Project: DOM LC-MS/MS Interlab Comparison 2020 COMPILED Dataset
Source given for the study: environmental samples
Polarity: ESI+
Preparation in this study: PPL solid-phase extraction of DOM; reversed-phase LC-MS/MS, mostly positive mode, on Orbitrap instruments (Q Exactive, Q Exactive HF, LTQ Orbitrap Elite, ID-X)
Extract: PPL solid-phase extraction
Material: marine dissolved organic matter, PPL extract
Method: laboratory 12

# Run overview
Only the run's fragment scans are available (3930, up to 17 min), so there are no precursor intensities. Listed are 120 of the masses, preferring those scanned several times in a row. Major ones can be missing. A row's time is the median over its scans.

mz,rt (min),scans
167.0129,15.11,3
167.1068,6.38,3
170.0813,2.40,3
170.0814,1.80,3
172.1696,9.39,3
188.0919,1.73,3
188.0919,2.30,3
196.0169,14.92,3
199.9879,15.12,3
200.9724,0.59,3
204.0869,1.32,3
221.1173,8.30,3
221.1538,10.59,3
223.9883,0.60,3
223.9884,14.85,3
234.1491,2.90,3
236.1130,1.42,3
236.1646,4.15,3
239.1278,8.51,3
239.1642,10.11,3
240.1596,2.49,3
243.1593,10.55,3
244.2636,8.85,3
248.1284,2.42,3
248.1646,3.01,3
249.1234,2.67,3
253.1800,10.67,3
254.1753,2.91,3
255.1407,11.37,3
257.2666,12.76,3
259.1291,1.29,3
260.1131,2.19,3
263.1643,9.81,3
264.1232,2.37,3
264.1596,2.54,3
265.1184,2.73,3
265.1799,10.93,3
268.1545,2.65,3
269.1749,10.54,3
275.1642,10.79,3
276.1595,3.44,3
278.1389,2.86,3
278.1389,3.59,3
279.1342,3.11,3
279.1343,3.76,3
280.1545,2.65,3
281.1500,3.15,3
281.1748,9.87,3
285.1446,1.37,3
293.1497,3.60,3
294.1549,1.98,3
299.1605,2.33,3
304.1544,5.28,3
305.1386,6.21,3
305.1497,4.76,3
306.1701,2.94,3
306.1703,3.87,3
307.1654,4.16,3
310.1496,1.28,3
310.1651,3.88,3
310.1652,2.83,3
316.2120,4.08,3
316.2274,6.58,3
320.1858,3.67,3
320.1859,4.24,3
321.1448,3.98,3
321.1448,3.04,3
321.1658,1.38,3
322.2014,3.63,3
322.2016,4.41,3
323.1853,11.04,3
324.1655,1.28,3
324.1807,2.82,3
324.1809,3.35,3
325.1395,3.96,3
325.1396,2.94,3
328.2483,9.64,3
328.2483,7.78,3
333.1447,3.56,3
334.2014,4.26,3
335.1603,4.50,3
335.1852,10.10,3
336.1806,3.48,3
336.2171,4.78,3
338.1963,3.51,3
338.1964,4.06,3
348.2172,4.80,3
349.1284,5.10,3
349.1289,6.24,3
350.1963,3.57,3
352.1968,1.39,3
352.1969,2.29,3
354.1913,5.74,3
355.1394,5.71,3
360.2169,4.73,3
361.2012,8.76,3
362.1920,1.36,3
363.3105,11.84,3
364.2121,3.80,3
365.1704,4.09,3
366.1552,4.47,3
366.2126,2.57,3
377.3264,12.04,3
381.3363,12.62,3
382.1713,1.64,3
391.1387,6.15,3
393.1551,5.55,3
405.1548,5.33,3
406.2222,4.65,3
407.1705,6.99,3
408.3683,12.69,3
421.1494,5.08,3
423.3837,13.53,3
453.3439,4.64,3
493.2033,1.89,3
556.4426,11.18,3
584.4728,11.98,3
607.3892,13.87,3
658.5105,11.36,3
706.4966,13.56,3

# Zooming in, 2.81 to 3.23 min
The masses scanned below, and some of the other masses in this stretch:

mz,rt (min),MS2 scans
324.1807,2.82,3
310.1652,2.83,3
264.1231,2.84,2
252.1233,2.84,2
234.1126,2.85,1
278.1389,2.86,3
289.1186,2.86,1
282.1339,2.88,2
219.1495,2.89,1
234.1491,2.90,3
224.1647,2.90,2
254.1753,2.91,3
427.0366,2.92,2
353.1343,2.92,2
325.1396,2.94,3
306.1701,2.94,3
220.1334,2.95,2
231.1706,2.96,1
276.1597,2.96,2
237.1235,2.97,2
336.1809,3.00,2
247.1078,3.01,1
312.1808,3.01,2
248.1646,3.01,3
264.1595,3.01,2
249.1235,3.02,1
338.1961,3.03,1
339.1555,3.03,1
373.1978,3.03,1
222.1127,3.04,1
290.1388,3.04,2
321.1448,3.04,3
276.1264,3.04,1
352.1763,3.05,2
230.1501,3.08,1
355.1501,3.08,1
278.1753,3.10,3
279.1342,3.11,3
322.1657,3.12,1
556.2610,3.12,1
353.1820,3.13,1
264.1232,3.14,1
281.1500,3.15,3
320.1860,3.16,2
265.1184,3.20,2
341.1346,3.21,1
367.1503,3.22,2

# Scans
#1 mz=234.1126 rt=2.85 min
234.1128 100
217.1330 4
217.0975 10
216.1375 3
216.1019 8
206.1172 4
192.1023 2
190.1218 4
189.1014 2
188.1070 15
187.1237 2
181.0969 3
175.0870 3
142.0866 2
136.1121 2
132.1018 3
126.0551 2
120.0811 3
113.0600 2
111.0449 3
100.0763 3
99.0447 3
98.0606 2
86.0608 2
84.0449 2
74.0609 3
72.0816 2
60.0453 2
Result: Composition C13H16NO3+; not identified further. Estimated probability 1.00.
Fragment ions: 234.1128: C13H16NO3+ (precursor); 216.1019: C13H14NO2+ (H2O lost); 192.1023: C11H14NO2+ (C2H2O lost); 188.1070: C12H14NO+ (CH2O2 lost); 142.0866: C7H12NO2+ (C6H4O lost); 136.1121: C9H14N+ (C4H2O3 lost); 126.0551: C6H8NO2+; 120.0811: C8H10N+; 113.0600: C6H9O2+; 111.0449: C6H7O2+; 100.0763: C5H10NO+; 99.0447: C5H7O2+; 98.0606: C5H8NO+; 86.0608: C4H8NO+; 84.0449: C4H6NO+; 74.0609: C3H8NO+; 72.0816: C4H10N+; 60.0453: C2H6NO+

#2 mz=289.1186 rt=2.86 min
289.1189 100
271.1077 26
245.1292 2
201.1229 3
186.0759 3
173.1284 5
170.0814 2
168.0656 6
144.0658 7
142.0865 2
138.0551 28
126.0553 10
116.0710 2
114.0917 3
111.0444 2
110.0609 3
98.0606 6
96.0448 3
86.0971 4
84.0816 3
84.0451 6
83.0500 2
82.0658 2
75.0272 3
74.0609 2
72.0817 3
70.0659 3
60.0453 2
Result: Ion formula probably C15H17N2O4+. Estimated probability 0.76.
Fragment ions: 289.1189: C15H17N2O4+ (precursor); 271.1077: C15H15N2O3+ (H2O lost); 245.1292: C14H17N2O2+ (CO2 lost); 186.0759: C8H12NO4+; 170.0814: C8H12NO3+; 168.0656: C8H10NO3+; 144.0658: C6H10NO3+; 142.0865: C7H12NO2+; 138.0551: C7H8NO2+; 126.0553: C6H8NO2+; 116.0710: C5H10NO2+; 114.0917: C6H12NO+; 111.0444: C6H7O2+; 110.0609: C6H8NO+; 98.0606: C5H8NO+; 96.0448: C5H6NO+; 86.0971: C5H12N+; 84.0816: C5H10N+; 84.0451: C4H6NO+; 83.0500: C5H7O+; 82.0658: C5H8N+; 74.0609: C3H8NO+; 72.0817: C4H10N+; 70.0659: C4H8N+; 60.0453: C2H6NO+

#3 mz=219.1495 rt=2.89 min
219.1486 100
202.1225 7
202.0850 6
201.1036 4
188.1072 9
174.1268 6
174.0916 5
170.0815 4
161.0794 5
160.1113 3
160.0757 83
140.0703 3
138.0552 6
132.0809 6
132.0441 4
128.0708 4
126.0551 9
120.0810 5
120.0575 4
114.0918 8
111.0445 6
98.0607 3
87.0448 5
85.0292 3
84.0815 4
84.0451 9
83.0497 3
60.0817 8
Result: Likely formula C13H18N2O ([M+H]+, ion C13H19N2O+). Estimated probability 0.86. Likely class: Indoles and derivatives.
Fragment ions: 219.1486: C13H19N2O+ (precursor); 202.1225: C13H16NO+ (NH3 lost); 188.1072: C12H14NO+ (CH5N lost); 174.0916: C11H12NO+ (C2H7N lost); 160.0757: C10H10NO+ (C3H9N lost); 132.0809: C9H10N+ (C4H9NO lost); 132.0441: C8H6NO+ (C5H13N lost); 120.0810: C8H10N+ (C5H9NO lost); 114.0918: C6H12NO+; 98.0607: C5H8NO+; 84.0815: C5H10N+; 84.0451: C4H6NO+; 83.0497: C5H7O+; 60.0817: C3H10N+

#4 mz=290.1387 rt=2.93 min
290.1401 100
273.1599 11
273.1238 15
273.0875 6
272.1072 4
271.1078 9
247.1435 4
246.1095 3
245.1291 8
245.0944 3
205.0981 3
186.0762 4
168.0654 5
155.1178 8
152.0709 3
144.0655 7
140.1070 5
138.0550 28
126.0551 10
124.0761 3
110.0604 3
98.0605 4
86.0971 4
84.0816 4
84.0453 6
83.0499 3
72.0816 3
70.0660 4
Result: Composition C16H20NO4+; not identified further. Estimated probability 0.98.
Fragment ions: 290.1401: C16H20NO4+ (precursor); 186.0762: C8H12NO4+; 168.0654: C8H10NO3+; 152.0709: C8H10NO2+; 144.0655: C6H10NO3+; 140.1070: C8H14NO+; 138.0550: C7H8NO2+; 126.0551: C6H8NO2+; 124.0761: C7H10NO+; 110.0604: C6H8NO+; 98.0605: C5H8NO+; 86.0971: C5H12N+; 84.0816: C5H10N+; 84.0453: C4H6NO+; 83.0499: C5H7O+; 72.0816: C4H10N+; 70.0660: C4H8N+

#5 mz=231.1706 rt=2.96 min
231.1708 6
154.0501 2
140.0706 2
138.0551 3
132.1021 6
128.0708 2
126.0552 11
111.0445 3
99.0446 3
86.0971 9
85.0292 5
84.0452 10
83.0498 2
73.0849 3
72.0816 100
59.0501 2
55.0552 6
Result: Likely formula C11H22N2O3 ([M+H]+, ion C11H23N2O3+). Estimated probability 0.96.
Fragment ions: 231.1708: C11H23N2O3+ (precursor); 132.1021: C6H14NO2+ (C5H9NO lost); 126.0552: C6H8NO2+; 86.0971: C5H12N+; 85.0292: C4H5O2+; 84.0452: C4H6NO+; 72.0816: C4H10N+; 55.0552: C4H7+

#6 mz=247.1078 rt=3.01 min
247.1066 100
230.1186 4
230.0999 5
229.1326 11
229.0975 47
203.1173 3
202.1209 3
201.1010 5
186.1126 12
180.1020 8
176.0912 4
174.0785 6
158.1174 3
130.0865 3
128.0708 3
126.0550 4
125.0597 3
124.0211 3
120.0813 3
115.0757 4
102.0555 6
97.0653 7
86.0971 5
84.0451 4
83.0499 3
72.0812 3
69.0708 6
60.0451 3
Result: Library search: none. Tentative formulas, best first: C13H15N2O3+, score 0.96. If right, neutral C13H14N2O3, [M+H]+. Assuming C13H15N2O3+: assigned ions: 229.0975 C13H13N2O2+, 180.1020 C10H14NO2+, 128.0708 C6H10NO2+, 126.0550 C6H8NO2+, 125.0597 C7H9O2+, 120.0813 C8H10N+, 115.0757 C6H11O2+, 102.0555 C4H8NO2+, 97.0653 C6H9O+, 84.0451 C4H6NO+, 83.0499 C5H7O+, 72.0812 C4H10N+, 69.0708 C5H9+, 60.0451 C2H6NO+. Precursor loses H2O to 229.0975.

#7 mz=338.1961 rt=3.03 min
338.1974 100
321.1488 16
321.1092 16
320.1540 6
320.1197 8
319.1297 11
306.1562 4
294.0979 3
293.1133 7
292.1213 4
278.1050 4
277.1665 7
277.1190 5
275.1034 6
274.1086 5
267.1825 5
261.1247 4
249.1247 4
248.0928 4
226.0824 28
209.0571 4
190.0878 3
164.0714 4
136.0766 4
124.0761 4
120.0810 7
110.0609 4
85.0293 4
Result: Ion formula probably C18H28NO5+. Another ion of the same compound would help confirm this.

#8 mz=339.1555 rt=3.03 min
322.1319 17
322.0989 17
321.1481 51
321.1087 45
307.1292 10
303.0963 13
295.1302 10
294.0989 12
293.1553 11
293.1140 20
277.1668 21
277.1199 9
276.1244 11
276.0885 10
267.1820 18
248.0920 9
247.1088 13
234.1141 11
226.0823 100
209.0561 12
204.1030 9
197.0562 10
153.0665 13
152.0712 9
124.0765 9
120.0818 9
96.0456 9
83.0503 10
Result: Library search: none. No confident formula. Precursor loses CH4O to 307.1292, C2H7N to 294.0989, C2H6O to 293.1140. By mass alone: 153.0665 C7H9N2O2+, 152.0712 C8H10NO2+, 124.0765 C7H10NO+.

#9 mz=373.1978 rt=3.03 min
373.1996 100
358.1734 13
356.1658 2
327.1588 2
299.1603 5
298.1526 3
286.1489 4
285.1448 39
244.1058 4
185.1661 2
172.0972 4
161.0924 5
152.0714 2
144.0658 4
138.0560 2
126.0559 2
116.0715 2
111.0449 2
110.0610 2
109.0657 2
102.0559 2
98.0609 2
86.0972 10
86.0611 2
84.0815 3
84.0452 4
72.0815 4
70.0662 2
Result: Ion formula probably C17H29N2O7+. This scan alone may not settle the call. Estimated probability 0.58.
Fragment ions: 373.1996: C17H29N2O7+ (precursor); 358.1734: C16H26N2O7+•; 299.1603: C14H23N2O5+ (C3H6O2 lost); 285.1448: C13H21N2O5+ (C4H8O2 lost); 185.1661: C10H21N2O+; 172.0972: C8H14NO3+; 161.0924: C6H13N2O3+; 152.0714: C8H10NO2+; 144.0658: C6H10NO3+; 138.0560: C7H8NO2+; 126.0559: C6H8NO2+; 116.0715: C5H10NO2+; 111.0449: C6H7O2+; 110.0610: C6H8NO+; 109.0657: C7H9O+; 102.0559: C4H8NO2+; 98.0609: C5H8NO+; 86.0972: C5H12N+; 86.0611: C4H8NO+; 84.0815: C5H10N+; 84.0452: C4H6NO+; 72.0815: C4H10N+; 70.0662: C4H8N+

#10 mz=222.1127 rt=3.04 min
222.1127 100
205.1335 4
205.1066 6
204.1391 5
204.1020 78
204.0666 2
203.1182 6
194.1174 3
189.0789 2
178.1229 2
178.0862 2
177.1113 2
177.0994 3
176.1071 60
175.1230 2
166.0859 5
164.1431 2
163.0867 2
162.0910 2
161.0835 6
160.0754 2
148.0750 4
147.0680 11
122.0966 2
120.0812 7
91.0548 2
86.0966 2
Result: Likely formula C12H15NO3 ([M+H]+, ion C12H16NO3+). Estimated probability 0.90.
Fragment ions: 222.1127: C12H16NO3+ (precursor); 204.1020: C12H14NO2+ (H2O lost); 194.1174: C11H16NO2+ (CO lost); 176.1071: C11H14NO+ (CH2O2 lost); 166.0859: C9H12NO2+ (C3H4O lost); 147.0680: C9H9NO+•; 120.0812: C8H10N+

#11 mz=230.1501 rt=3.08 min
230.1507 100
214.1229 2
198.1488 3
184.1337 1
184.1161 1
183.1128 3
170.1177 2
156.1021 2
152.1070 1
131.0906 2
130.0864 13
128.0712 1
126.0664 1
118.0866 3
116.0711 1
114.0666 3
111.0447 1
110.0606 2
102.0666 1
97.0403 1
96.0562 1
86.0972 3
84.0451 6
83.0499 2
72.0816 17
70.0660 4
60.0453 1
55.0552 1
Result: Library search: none. No confident formula. By mass alone: 170.1177 C9H16NO2+, 156.1021 C8H14NO2+, 130.0864 C6H12NO2+, 128.0712 C6H10NO2+, 126.0664 C5H8N3O+, 118.0866 C5H12NO2+, 116.0711 C5H10NO2+, 114.0666 C4H8N3O+, 111.0447 C6H7O2+, 110.0606 C6H8NO+, 102.0666 C3H8N3O+, 97.0403 C4H5N2O+, 96.0562 C4H6N3+, 86.0972 C5H12N+, 84.0451 C4H6NO+, 83.0499 C5H7O+. Often a marker: 86.0972 (leucine or isoleucine immonium), 84.0451 (glutamate or glutamine fragment); isomers are possible.

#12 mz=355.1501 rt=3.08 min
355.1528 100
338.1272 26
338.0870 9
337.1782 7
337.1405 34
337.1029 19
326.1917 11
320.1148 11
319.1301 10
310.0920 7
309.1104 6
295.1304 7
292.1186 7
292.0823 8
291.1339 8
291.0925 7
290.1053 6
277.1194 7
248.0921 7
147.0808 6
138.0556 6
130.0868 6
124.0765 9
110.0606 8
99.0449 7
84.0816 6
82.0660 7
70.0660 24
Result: Ion formula probably C16H23N2O7+. Estimated probability 0.72.
Fragment ions: 355.1528: C16H23N2O7+ (precursor); 337.1405: C16H21N2O6+ (H2O lost); 320.1148: C16H18NO6+ (H2O + NH3 lost); 319.1301: C16H19N2O5+ (2 H2O lost); 310.0920: C14H16NO7+ (C2H7N lost); 295.1304: C14H19N2O5+ (C2H4O2 lost); 292.1186: C15H18NO5+ (CH5NO2 lost); 292.0823: C14H14NO6+; 291.1339: C15H19N2O4+ (CH2O2 + H2O lost); 277.1194: C14H17N2O4+ (C2H6O3 lost); 248.0921: C13H14NO4+; 147.0808: C10H11O+; 138.0556: C7H8NO2+; 130.0868: C6H12NO2+; 124.0765: C7H10NO+; 110.0606: C6H8NO+; 99.0449: C5H7O2+; 84.0816: C5H10N+; 82.0660: C5H8N+; 70.0660: C4H8N+

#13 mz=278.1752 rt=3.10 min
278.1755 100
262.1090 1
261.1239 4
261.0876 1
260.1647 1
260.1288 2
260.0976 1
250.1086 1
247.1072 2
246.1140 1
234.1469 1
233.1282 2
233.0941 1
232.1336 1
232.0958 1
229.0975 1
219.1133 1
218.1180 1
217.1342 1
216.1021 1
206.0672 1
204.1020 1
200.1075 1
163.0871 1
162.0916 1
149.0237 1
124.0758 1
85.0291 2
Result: Ion formula probably C16H24NO3+. This scan alone may not settle the call.

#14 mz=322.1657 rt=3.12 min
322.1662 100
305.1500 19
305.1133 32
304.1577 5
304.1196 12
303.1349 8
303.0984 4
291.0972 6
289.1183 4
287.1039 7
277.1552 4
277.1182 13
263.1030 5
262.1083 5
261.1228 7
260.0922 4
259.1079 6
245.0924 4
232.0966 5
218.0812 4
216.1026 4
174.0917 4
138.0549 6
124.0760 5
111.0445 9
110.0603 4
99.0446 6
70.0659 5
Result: Reads as metal adduct ion. Estimated probability 0.53.

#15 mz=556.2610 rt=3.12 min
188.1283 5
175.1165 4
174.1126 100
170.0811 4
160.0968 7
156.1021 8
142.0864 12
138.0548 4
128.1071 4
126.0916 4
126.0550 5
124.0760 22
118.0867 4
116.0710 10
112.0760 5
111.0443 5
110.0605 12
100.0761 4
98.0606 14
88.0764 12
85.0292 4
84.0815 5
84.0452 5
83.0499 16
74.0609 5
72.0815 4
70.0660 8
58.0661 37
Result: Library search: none. No confident formula. By mass alone: 156.1021 C8H14NO2+, 142.0864 C7H12NO2+, 126.0550 C6H8NO2+, 124.0760 C7H10NO+, 116.0710 C5H10NO2+, 112.0760 C6H10NO+, 110.0605 C6H8NO+, 98.0606 C5H8NO+, 88.0764 C4H10NO+, 83.0499 C5H7O+.

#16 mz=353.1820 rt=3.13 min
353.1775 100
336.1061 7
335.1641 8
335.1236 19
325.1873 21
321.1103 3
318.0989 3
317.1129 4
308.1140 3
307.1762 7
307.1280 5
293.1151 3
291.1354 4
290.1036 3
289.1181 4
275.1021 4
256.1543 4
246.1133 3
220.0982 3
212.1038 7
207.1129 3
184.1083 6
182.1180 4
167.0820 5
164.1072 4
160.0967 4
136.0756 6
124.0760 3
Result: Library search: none. No confident formula. Precursor loses CO to 325.1873, CH2O2 to 307.1762. By mass alone: 167.0820 C8H11N2O2+, 164.1072 C10H14NO+, 124.0760 C7H10NO+.

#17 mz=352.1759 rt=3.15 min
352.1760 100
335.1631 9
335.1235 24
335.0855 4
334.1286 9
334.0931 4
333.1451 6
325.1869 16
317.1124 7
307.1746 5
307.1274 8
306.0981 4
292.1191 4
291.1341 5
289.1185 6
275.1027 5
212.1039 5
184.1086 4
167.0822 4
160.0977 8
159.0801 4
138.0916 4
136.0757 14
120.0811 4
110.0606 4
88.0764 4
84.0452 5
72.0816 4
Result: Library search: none. No confident formula. By mass alone: 167.0822 C8H11N2O2+, 160.0977 C7H14NO3+, 138.0916 C8H12NO+, 120.0811 C8H10N+, 110.0606 C6H8NO+, 88.0764 C4H10NO+, 84.0452 C4H6NO+, 72.0816 C4H10N+. Often a marker: 120.0811 (phenylalanine immonium), 84.0452 (glutamate or glutamine fragment); isomers are possible.

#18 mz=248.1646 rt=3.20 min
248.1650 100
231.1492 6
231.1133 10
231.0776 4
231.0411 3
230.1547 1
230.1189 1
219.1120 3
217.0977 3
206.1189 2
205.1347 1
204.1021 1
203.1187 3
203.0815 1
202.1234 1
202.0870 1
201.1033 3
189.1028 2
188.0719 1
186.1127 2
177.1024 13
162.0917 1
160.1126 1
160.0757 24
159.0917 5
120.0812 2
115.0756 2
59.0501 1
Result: Composition C15H22NO2+; not identified further.

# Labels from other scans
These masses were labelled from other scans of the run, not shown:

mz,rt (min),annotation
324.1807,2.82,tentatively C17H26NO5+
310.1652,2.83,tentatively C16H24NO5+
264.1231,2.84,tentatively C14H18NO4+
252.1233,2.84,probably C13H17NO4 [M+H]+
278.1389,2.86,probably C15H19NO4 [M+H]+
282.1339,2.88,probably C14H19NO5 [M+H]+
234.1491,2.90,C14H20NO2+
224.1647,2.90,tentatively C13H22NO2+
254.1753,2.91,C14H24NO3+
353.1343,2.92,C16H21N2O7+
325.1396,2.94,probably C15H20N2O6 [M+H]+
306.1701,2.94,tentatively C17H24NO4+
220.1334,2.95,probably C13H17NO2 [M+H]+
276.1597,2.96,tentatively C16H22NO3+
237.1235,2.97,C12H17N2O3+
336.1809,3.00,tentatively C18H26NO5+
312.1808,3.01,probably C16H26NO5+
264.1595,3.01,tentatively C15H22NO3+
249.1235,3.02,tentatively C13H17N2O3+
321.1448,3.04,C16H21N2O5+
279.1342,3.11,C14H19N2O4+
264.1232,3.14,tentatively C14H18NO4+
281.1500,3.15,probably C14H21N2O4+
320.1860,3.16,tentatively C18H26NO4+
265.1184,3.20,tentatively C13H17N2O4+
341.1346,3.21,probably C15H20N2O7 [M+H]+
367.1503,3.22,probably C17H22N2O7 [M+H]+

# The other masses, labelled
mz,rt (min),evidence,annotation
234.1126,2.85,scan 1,C13H16NO3+
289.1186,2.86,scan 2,tentatively C15H17N2O4+
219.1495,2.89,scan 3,probably C13H18N2O [M+H]+
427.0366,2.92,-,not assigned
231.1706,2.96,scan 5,probably C11H22N2O3 [M+H]+
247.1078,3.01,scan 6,not assigned
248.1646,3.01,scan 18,probably C15H22NO2+
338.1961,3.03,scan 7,tentatively C18H28NO5+
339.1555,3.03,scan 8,not assigned
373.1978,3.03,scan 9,tentatively C17H29N2O7+
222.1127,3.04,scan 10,probably C12H15NO3 [M+H]+
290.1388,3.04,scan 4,C16H20NO4+
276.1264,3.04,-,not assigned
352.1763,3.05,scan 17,not assigned
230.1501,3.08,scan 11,not assigned
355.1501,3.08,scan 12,tentatively C16H23N2O7+
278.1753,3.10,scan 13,tentatively C16H24NO3+
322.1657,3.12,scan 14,probably a metal adduct ion
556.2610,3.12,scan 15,not assigned
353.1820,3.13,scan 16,not assigned